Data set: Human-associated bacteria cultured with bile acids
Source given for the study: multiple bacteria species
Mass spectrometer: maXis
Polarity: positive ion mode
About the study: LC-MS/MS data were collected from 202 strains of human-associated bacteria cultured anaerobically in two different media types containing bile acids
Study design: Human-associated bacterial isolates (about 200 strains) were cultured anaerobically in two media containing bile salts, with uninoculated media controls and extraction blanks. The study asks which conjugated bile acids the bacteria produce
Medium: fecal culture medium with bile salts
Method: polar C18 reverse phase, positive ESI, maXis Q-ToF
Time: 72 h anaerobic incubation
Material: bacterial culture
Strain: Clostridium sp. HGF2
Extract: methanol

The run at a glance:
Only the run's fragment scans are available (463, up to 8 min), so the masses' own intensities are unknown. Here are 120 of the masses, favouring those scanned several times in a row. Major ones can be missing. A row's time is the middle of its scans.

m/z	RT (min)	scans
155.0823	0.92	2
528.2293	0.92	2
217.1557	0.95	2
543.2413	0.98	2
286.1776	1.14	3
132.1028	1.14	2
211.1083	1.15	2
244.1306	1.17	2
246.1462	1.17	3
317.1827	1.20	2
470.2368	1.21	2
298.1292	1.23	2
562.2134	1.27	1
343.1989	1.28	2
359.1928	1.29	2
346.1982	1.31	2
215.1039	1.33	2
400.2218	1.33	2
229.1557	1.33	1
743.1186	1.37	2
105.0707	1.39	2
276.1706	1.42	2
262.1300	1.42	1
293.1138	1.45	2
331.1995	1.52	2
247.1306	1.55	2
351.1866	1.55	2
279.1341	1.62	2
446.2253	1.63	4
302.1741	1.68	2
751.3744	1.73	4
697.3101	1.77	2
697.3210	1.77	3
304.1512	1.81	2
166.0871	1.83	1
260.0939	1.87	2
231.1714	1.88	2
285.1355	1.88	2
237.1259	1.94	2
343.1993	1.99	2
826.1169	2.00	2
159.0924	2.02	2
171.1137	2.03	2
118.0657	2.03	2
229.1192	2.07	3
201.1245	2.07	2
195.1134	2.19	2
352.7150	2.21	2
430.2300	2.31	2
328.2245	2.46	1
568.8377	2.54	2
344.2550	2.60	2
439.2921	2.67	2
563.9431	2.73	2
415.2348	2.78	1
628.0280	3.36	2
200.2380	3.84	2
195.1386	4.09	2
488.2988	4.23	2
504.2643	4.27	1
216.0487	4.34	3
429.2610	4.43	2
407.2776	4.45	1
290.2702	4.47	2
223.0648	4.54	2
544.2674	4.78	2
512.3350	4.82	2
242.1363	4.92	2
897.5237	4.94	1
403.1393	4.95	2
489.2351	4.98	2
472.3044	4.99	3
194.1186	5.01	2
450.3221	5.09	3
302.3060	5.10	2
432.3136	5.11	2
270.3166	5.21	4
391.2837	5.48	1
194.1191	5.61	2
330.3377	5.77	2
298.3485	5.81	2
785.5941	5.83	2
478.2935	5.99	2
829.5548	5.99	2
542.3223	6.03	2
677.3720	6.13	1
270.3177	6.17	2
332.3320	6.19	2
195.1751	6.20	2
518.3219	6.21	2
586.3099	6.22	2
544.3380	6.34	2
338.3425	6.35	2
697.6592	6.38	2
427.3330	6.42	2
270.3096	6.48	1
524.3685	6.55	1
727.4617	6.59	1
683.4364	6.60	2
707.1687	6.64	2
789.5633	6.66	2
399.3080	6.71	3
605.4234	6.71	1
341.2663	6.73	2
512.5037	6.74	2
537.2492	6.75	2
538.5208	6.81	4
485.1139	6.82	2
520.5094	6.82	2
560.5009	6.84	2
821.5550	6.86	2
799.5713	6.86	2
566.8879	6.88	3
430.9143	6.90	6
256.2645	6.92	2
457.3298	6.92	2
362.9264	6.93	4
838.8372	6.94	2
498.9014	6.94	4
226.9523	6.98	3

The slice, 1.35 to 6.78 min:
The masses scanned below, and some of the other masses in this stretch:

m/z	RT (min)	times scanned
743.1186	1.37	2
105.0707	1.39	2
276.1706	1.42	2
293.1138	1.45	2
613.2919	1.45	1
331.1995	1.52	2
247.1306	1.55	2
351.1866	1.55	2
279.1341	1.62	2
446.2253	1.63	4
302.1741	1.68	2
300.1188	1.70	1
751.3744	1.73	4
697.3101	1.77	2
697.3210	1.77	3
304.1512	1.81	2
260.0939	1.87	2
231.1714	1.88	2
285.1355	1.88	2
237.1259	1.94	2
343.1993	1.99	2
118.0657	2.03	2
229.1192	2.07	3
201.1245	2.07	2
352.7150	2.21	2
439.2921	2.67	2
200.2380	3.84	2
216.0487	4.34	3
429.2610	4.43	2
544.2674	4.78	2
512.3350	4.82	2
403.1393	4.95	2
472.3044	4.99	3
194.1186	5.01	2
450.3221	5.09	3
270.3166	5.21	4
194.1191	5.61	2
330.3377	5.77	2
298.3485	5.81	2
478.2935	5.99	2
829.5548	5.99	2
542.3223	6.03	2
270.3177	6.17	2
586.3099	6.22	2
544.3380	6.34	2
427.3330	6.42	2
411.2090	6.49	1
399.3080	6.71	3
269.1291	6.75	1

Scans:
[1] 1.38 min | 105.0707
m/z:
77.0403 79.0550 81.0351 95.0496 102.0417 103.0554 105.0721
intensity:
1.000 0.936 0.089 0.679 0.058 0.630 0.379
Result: Precursor loses C2H4 to 77.0403. Fragments with one fitting formula: 103.0554 C8H7+, 79.0550 C6H7+. Formula: undetermined. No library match.

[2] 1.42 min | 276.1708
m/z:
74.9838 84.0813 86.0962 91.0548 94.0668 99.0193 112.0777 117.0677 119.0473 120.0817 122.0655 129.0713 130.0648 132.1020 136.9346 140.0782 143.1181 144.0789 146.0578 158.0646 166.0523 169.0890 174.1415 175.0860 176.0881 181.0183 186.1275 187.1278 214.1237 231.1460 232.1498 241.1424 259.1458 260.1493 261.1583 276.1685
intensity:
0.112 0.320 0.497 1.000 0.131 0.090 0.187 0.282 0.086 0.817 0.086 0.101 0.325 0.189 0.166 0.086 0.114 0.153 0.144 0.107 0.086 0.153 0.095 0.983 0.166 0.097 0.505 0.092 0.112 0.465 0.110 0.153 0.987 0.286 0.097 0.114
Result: Ion C15H22N3O2+, likely [M+H]+ of C15H21N3O2; structure open. A better scan would help confirm this.
Chance of each structure:
- 3-(4-aminobutyl)-6-benzylpiperazine-2,5-dione, NCCCCC1NC(=O)C(Cc2ccccc2)NC1=O as [M+H]+ (0.12)
- Lysylphenylalanine, NCCCCC(N)C(=O)NC(Cc1ccccc1)C(=O)O as [M+H-H2O]+ (0.04)
- not listed (0.84)
Peaks:
- 84.0813 = C5H10N+
- 86.0962 = C5H12N+
- 91.0548 = C7H7+
- 99.0193 = C3H3N2O2+
- 120.0817 = C8H10N+
- 129.0713 = C10H9+
- 132.1020 = C6H14NO2+
- 143.1181 = C7H15N2O+
- 169.0890 = C12H11N+•
- 214.1237 = C14H16NO+
- 259.1458 = C15H19N2O2+

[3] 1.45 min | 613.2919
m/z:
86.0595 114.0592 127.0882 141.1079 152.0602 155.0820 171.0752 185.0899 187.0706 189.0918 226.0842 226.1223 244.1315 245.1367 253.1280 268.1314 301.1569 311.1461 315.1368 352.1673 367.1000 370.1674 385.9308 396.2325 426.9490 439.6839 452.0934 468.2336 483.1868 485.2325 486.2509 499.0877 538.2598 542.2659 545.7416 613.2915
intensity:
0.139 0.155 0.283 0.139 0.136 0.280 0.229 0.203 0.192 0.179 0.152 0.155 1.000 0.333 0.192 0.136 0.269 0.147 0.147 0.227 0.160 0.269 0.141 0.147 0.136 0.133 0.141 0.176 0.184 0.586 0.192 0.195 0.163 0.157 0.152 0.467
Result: Tentative composition C25H41N8O10+. A better scan would help confirm this.
Peaks:
- 127.0882 = C6H11N2O+
- 155.0820 = C7H11N2O2+
- 189.0918 = C12H13O2+
- 253.1280 = C6H17N6O5+
- 301.1569 = C17H21N2O3+
- 468.2336 = C17H34N5O10+
- 483.1868 = C19H27N6O9+
- 485.2325 = C15H33N8O10+
- 486.2509 = C23H32N7O5+
- 542.2659 = C25H34N8O6+•
- 613.2915 = C25H41N8O10+ precursor

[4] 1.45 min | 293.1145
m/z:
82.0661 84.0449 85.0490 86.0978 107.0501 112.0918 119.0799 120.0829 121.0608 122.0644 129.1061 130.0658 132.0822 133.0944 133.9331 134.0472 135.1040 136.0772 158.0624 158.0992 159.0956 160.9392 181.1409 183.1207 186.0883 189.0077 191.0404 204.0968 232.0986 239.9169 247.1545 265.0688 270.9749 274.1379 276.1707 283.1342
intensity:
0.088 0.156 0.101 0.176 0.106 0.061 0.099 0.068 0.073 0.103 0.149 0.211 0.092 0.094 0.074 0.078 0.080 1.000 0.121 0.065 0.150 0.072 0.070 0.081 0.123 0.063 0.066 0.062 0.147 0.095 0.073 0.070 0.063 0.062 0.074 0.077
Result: Ion C14H17N2O5+, likely [M+H]+ of C14H16N2O5; structure open. A better scan would help confirm this.
Chance of each structure:
- Glutamyltyrosine, NC(CCC(=O)NC(Cc1ccc(O)cc1)C(=O)O)C(=O)O as [M+H-H2O]+ (0.04)
- COC(=O)CC1NC(=O)C(Cc2ccc(O)cc2)NC1=O as [M+H]+ (0.04)
- alpha-Glutamyl-Tyrosine, NC(CCC(=O)O)C(=O)NC(Cc1ccc(O)cc1)C(=O)O as [M+H-H2O]+ (0.03)
- not listed (0.89)
Peaks:
- 82.0661 = C5H8N+
- 84.0449 = C4H6NO+
- 86.0978 = C5H12N+
- 107.0501 = C7H7O+
- 121.0608 = C3H9N2O3+
- 130.0658 = C9H8N+
- 132.0822 = C9H10N+
- 136.0772 = C8H10NO+
- 232.0986 = C13H14NO3+

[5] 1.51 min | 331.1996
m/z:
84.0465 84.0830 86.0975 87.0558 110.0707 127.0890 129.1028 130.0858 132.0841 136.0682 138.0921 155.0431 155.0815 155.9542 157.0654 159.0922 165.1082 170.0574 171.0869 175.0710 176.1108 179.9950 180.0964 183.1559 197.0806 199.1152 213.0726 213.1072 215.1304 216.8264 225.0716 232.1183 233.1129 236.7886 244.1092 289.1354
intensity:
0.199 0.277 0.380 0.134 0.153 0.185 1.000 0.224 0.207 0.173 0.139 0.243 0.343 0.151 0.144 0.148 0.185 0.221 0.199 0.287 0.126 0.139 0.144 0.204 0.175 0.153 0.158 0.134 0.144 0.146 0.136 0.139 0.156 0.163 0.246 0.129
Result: Tentative composition C14H27N4O5+. A better scan would help confirm this.

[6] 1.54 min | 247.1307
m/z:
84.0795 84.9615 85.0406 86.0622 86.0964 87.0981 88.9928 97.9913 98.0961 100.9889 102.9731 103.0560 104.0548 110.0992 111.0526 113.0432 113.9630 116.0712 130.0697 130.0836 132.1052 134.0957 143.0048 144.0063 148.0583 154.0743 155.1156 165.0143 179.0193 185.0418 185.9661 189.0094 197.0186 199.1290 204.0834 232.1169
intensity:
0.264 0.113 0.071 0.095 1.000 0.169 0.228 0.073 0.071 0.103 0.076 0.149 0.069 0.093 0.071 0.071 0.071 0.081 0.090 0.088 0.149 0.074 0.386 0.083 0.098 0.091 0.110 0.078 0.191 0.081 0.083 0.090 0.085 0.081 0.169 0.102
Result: Fragments with one fitting formula: 116.0712 C5H10NO2+, 98.0961 C6H12N+, 86.0964 C5H12N+, 85.0406 C3H5N2O+. Often a marker: 86.0964 (leucine or isoleucine immonium); isomers are possible. Formula: undetermined. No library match.

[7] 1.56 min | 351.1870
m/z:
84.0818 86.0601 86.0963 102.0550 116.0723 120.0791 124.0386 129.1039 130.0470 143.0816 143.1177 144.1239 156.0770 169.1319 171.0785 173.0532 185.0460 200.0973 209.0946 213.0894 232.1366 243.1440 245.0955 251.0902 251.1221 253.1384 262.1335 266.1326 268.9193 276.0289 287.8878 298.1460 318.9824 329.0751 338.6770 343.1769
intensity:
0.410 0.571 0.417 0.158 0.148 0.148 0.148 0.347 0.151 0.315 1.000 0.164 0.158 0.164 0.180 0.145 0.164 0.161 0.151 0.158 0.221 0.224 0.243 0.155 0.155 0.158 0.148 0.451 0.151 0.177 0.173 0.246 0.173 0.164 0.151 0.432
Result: Fragments with one fitting formula: 156.0770 C6H10N3O2+, 143.0816 C6H11N2O2+, 129.1039 C6H13N2O+, 116.0723 C5H10NO2+, 102.0550 C4H8NO2+, 86.0963 C5H12N+, 86.0601 C4H8NO+, 84.0818 C5H10N+. Often a marker: 86.0963 (leucine or isoleucine immonium), 84.0818 (lysine or pipecolate immonium); isomers are possible. Formula: undetermined. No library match.

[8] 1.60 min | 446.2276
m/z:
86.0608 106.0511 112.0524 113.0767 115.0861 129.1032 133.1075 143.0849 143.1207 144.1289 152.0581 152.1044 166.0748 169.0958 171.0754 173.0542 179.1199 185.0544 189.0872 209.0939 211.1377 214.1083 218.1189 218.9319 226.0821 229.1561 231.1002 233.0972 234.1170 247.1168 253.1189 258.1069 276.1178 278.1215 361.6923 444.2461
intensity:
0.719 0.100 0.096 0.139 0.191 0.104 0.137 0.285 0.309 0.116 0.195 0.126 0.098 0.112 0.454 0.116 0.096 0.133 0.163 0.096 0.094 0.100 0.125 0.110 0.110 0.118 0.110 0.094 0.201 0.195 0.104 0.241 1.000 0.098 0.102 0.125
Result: Tentative composition C18H32N5O8+. A better scan would help confirm this.
Peaks:
- 86.0608 = C4H8NO+
- 106.0511 = C3H8NO3+
- 129.1032 = C6H13N2O+
- 152.0581 = C5H6N5O+
- 152.1044 = C4H14N3O3+
- 171.0754 = C5H9N5O2+•
- 179.1199 = C10H15N2O+
- 209.0939 = C10H13N2O3+
- 214.1083 = C10H16NO4+
- 218.1189 = C13H16NO2+
- 229.1561 = C11H21N2O3+
- 231.1002 = C9H15N2O5+
- 234.1170 = C16H14N2+•
- 258.1069 = C5H16N5O7+
- 276.1178 = C5H18N5O8+

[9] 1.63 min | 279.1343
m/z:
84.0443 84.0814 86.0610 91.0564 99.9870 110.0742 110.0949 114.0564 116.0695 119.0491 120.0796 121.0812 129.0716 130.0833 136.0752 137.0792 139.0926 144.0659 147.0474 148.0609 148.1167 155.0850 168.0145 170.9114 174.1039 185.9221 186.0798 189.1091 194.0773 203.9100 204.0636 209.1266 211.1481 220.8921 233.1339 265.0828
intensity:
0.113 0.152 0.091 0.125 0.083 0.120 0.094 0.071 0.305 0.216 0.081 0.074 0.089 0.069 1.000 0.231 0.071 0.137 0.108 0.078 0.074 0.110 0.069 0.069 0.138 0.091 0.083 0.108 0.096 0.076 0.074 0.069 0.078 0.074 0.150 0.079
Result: Ion C14H19N2O4+, likely [M+H]+ of C14H18N2O4; structure open.

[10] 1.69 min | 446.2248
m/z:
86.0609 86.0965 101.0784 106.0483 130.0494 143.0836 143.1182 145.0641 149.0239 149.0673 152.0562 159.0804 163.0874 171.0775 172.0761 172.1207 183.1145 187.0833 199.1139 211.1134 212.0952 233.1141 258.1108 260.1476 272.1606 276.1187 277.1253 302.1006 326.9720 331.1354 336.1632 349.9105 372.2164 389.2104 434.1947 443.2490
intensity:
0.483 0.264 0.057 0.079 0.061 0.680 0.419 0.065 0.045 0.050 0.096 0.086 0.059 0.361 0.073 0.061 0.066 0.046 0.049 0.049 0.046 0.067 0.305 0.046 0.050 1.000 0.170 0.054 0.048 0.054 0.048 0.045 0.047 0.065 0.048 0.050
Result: Ion C18H32N5O8+, likely [M+H]+ of C18H31N5O8; structure open.

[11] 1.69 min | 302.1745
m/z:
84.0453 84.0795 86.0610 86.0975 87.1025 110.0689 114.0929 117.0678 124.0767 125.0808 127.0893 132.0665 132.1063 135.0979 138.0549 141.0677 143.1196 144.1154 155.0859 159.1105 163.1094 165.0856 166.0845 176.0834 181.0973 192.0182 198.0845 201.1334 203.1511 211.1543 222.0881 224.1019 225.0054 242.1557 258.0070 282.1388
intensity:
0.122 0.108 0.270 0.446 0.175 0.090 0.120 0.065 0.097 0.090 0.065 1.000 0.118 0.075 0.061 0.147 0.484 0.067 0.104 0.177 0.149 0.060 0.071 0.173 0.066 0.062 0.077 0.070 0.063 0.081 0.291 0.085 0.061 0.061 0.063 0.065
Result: Fragments with one fitting formula: 155.0859 C12H11+, 143.1196 C7H15N2O+, 132.0665 C5H10NO3+, 124.0767 C7H10NO+, 114.0929 C6H12NO+, 86.0975 C5H12N+, 86.0610 C4H8NO+, 84.0453 C4H6NO+. Often a marker: 86.0975 (leucine or isoleucine immonium); isomers are possible. Formula: undetermined. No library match.

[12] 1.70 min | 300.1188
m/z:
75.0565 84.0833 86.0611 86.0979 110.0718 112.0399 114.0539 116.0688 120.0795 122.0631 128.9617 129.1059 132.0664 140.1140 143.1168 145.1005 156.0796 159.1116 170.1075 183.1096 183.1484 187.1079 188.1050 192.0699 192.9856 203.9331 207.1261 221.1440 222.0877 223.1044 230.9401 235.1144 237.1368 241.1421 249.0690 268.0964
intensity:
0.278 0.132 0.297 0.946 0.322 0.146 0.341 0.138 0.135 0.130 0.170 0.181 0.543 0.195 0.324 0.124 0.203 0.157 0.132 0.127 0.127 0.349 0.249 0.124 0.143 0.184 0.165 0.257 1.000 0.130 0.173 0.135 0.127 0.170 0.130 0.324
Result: Fragments with one fitting formula: 132.0664 C5H10NO3+, 112.0399 C5H6NO2+, 110.0718 C5H8N3+, 86.0979 C5H12N+, 86.0611 C4H8NO+, 75.0565 C2H7N2O+. Often a marker: 110.0718 (histidine immonium), 86.0979 (leucine or isoleucine immonium); isomers are possible. Ranked ion formulas (unconfirmed): C12H18N3O6+ 0.17. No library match.

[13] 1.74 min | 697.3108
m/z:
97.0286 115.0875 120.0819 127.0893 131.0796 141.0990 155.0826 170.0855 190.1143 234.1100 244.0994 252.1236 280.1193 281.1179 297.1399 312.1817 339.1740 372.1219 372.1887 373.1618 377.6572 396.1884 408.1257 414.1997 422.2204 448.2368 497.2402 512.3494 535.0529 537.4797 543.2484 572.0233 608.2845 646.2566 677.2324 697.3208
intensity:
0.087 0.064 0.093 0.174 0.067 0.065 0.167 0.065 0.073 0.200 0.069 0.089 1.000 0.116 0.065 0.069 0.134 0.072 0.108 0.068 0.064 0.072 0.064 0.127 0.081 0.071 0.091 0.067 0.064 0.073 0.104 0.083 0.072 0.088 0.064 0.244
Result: Fragments with one fitting formula: 120.0819 C8H10N+, 115.0875 C5H11N2O+. Formula: undetermined. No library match.

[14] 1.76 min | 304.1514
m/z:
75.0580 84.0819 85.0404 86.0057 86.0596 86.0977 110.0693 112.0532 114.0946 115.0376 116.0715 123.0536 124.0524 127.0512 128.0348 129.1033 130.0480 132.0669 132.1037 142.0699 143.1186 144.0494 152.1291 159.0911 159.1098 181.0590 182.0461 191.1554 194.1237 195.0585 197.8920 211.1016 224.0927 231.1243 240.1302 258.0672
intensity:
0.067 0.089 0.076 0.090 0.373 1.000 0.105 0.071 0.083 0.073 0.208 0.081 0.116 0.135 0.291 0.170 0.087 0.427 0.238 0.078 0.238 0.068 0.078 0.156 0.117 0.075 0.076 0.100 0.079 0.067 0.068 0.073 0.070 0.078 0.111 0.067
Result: The ion is C12H22N3O6+. A better scan would help confirm this.
Chance of each structure for C12H21N3O6 [M+H]+:
- Asp-Gly-Leu, CC(C)CC(NC(=O)CNC(=O)C(N)CC(=O)O)C(=O)O (0.12)
- Gly-Asp-Ile, CCC(C)C(NC(=O)C(CC(=O)O)NC(=O)CN)C(=O)O (0.10)
- Asp-Gly-Ile, CCC(C)C(NC(=O)CNC(=O)C(N)CC(=O)O)C(=O)O (0.10)
- Gly-Asp-Leu, CC(C)CC(NC(=O)C(CC(=O)O)NC(=O)CN)C(=O)O (0.06)
- not listed (0.62)
Peaks:
- 84.0819 = C5H10N+
- 85.0404 = C3H5N2O+
- 86.0977 = C5H12N+
- 116.0715 = C5H10NO2+
- 124.0524 = C7H8O2+•
- 127.0512 = C5H7N2O2+
- 128.0348 = C5H6NO3+
- 129.1033 = C6H13N2O+
- 132.0669 = C5H10NO3+
- 132.1037 = C6H14NO2+
- 143.1186 = C7H15N2O+
- 224.0927 = C11H14NO4+
- 231.1243 = C11H19O5+

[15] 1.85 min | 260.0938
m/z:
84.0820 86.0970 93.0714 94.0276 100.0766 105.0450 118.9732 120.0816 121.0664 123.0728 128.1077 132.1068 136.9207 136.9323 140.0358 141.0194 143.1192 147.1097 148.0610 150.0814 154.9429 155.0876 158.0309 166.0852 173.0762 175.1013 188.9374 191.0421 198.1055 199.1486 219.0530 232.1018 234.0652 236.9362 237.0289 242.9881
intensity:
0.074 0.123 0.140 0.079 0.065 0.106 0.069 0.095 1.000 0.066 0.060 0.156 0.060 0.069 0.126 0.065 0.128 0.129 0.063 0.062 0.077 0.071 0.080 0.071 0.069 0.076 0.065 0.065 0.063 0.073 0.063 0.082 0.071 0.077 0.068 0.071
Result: Tentative composition C11H18NO4S+. A better scan would help confirm this.
Peaks:
- 84.0820 = C5H10N+
- 86.0970 = C5H12N+
- 93.0714 = C7H9+
- 100.0766 = C5H10NO+
- 120.0816 = C8H10N+
- 121.0664 = C8H9O+
- 128.1077 = C7H14NO+
- 140.0358 = C6H6NO3+
- 141.0194 = C6H5O4+
- 148.0610 = C5H10NO4+
- 232.1018 = C10H18NO3S+

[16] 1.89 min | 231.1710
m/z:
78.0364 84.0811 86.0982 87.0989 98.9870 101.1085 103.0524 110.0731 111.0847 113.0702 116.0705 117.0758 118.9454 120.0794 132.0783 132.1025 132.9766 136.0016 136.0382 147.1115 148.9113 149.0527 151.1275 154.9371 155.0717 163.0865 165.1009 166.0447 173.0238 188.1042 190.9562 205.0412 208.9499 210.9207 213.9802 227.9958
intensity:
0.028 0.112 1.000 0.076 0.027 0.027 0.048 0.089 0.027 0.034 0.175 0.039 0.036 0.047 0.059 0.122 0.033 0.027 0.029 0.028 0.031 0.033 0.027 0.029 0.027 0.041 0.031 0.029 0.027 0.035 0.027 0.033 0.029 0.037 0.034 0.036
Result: Ion C11H23N2O3+, likely [M+H]+ of C11H22N2O3; structure open. Much of the strong signal is not assigned to this ion.

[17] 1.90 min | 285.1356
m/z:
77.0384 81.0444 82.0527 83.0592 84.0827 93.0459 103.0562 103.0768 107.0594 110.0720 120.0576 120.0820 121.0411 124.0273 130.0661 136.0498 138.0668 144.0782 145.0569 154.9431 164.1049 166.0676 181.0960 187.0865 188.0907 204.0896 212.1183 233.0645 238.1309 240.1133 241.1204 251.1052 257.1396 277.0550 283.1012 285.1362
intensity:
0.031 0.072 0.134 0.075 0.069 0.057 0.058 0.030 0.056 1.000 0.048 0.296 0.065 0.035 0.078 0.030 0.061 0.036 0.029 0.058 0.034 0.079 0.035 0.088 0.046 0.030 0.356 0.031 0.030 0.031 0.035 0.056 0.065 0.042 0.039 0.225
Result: Tentatively CYCLO(-HIS-PHE), O=C1NC(Cc2cnc[nH]2)C(=O)NC1Cc1ccccc1 or a related isomer (C15H16N4O2, [M+H]+). Class: Carboxylic acids and derivatives.
Peaks:
- 81.0444 = C4H5N2+
- 93.0459 = C5H5N2+
- 110.0720 = C5H8N3+
- 120.0820 = C8H10N+
- 121.0411 = C6H5N2O+
- 130.0661 = C9H8N+
- 138.0668 = C6H8N3O+
- 285.1362 = C15H17N4O2+ precursor

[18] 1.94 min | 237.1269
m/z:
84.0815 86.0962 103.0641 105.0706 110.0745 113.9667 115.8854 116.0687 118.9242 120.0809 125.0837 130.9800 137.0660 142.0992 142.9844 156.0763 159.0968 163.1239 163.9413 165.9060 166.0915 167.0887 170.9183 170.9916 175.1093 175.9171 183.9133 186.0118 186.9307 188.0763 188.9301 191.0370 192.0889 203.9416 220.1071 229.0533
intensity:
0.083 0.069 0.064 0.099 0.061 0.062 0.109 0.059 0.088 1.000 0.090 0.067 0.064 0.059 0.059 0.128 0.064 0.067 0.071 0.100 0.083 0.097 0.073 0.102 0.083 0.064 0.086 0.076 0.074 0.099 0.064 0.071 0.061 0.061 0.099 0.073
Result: Fragments with one fitting formula: 105.0706 C8H9+, 86.0962 C5H12N+, 84.0815 C5H10N+. Ranked ion formulas (unconfirmed): C9H21N2O3S+ 0.13. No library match.

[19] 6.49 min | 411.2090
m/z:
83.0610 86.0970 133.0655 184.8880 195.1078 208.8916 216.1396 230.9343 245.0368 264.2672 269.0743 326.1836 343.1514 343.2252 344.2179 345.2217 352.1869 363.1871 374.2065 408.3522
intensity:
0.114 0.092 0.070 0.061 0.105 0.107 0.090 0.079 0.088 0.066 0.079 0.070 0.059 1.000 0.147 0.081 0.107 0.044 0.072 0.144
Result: Fragments with one fitting formula: 86.0970 C5H12N+, 83.0610 C4H7N2+. Formula: undetermined. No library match.

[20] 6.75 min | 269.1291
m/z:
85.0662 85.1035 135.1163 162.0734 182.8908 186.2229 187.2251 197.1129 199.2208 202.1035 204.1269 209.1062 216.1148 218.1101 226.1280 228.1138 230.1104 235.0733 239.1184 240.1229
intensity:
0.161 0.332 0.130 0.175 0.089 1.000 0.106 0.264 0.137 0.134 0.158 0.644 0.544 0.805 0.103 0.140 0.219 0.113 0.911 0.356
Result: Tentative composition C16H17N2O2+. A better scan would help confirm this. Much of the strong signal is not assigned to this ion.

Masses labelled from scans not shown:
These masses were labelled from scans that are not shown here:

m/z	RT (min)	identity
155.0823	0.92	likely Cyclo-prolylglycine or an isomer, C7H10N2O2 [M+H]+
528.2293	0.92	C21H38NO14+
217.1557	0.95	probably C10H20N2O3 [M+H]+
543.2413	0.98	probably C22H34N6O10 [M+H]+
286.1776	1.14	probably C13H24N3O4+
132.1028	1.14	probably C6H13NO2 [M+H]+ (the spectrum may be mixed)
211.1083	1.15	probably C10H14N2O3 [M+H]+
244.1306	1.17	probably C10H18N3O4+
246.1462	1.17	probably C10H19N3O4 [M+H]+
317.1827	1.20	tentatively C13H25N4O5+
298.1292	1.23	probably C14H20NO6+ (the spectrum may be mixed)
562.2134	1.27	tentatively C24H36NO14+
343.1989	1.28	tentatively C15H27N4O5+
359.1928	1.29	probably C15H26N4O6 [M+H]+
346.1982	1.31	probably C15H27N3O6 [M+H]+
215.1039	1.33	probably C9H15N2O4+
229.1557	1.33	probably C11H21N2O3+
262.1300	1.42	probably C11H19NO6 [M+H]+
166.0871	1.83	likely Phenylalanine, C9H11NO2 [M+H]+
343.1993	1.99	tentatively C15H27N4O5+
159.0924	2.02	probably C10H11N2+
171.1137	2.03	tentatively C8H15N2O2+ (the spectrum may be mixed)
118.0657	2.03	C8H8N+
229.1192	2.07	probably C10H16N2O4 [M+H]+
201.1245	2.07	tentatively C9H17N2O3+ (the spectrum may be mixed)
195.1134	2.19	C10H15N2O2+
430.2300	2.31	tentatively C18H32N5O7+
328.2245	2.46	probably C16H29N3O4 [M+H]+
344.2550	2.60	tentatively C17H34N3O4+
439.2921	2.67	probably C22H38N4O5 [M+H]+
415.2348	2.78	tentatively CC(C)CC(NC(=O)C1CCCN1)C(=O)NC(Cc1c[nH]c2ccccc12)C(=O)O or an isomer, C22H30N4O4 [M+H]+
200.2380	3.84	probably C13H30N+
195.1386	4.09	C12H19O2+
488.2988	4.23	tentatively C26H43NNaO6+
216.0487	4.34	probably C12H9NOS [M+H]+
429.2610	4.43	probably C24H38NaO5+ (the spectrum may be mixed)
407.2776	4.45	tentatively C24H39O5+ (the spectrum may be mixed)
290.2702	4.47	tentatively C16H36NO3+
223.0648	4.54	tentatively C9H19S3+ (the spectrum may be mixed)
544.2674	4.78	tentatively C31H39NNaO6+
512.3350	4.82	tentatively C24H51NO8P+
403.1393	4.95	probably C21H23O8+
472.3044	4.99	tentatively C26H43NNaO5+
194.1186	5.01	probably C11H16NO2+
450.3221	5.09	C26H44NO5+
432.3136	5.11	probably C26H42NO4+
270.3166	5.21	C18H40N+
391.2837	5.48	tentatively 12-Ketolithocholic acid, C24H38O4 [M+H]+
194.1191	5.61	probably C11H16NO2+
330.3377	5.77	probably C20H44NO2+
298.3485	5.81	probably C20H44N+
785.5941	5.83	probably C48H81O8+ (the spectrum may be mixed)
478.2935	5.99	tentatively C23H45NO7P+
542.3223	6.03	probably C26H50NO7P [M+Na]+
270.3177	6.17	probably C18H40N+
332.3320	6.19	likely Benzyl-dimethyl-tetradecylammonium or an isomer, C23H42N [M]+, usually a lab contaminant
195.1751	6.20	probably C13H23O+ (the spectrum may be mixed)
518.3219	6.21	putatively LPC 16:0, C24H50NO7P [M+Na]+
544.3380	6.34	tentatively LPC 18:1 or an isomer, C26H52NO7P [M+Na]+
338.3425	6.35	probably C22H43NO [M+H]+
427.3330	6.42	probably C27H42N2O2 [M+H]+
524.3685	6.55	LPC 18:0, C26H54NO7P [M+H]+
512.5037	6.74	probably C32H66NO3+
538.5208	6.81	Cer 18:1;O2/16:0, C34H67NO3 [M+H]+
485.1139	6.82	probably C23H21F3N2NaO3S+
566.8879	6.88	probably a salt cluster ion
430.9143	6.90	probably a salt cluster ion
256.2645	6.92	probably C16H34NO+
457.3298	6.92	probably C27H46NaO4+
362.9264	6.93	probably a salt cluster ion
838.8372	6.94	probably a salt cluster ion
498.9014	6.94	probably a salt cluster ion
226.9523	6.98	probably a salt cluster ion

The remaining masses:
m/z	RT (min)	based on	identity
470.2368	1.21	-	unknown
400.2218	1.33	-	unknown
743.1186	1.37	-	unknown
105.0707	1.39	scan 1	unknown
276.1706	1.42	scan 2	probably C15H21N3O2 [M+H]+
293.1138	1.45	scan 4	probably C14H16N2O5 [M+H]+
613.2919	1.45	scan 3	tentatively C25H41N8O10+
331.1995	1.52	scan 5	tentatively C14H27N4O5+
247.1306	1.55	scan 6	unknown
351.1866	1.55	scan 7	unknown
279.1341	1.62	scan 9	probably C14H18N2O4 [M+H]+
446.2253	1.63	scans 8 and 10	probably C18H31N5O8 [M+H]+
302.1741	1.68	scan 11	unknown
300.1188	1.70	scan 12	unknown
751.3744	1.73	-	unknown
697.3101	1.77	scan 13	unknown
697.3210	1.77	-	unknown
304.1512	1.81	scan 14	probably C12H22N3O6+
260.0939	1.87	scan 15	tentatively C11H18NO4S+
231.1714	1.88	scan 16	probably C11H22N2O3 [M+H]+ (the spectrum may be mixed)
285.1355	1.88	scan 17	tentatively CYCLO(-HIS-PHE) or an isomer, C15H16N4O2 [M+H]+
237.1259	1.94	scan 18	unknown
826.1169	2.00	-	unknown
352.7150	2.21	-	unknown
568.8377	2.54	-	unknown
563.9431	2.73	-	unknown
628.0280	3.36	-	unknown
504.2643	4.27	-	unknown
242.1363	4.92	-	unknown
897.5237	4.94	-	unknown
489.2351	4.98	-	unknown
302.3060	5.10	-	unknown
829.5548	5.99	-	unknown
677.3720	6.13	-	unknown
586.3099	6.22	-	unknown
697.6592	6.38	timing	probably [2M+Na]+ of the molecule that gives 338.3425 (C22H43NO)
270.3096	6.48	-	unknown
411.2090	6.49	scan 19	unknown
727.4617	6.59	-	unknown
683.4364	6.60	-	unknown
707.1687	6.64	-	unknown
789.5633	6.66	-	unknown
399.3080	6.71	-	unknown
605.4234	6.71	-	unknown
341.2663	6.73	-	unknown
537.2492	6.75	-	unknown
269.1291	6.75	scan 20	tentatively C16H17N2O2+ (the spectrum may be mixed)
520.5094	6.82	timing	probably [M+H-H2O]+ of the molecule that gives 538.5208 (Cer 18:1;O2/16:0)
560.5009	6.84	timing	probably [M+Na]+ of the molecule that gives 538.5208 (Cer 18:1;O2/16:0)
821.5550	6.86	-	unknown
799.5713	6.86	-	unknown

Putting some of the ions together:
- At 6.35 min, 2 masses probably come from one molecule, C22H43NO: 338.3425 [M+H]+ and 697.6592 [2M+Na]+.
- At 6.81 min, 3 masses probably come from one molecule, Cer 18:1;O2/16:0 (C34H67NO3): 538.5208 [M+H]+, 560.5009 [M+Na]+ and 520.5094 [M+H-H2O]+.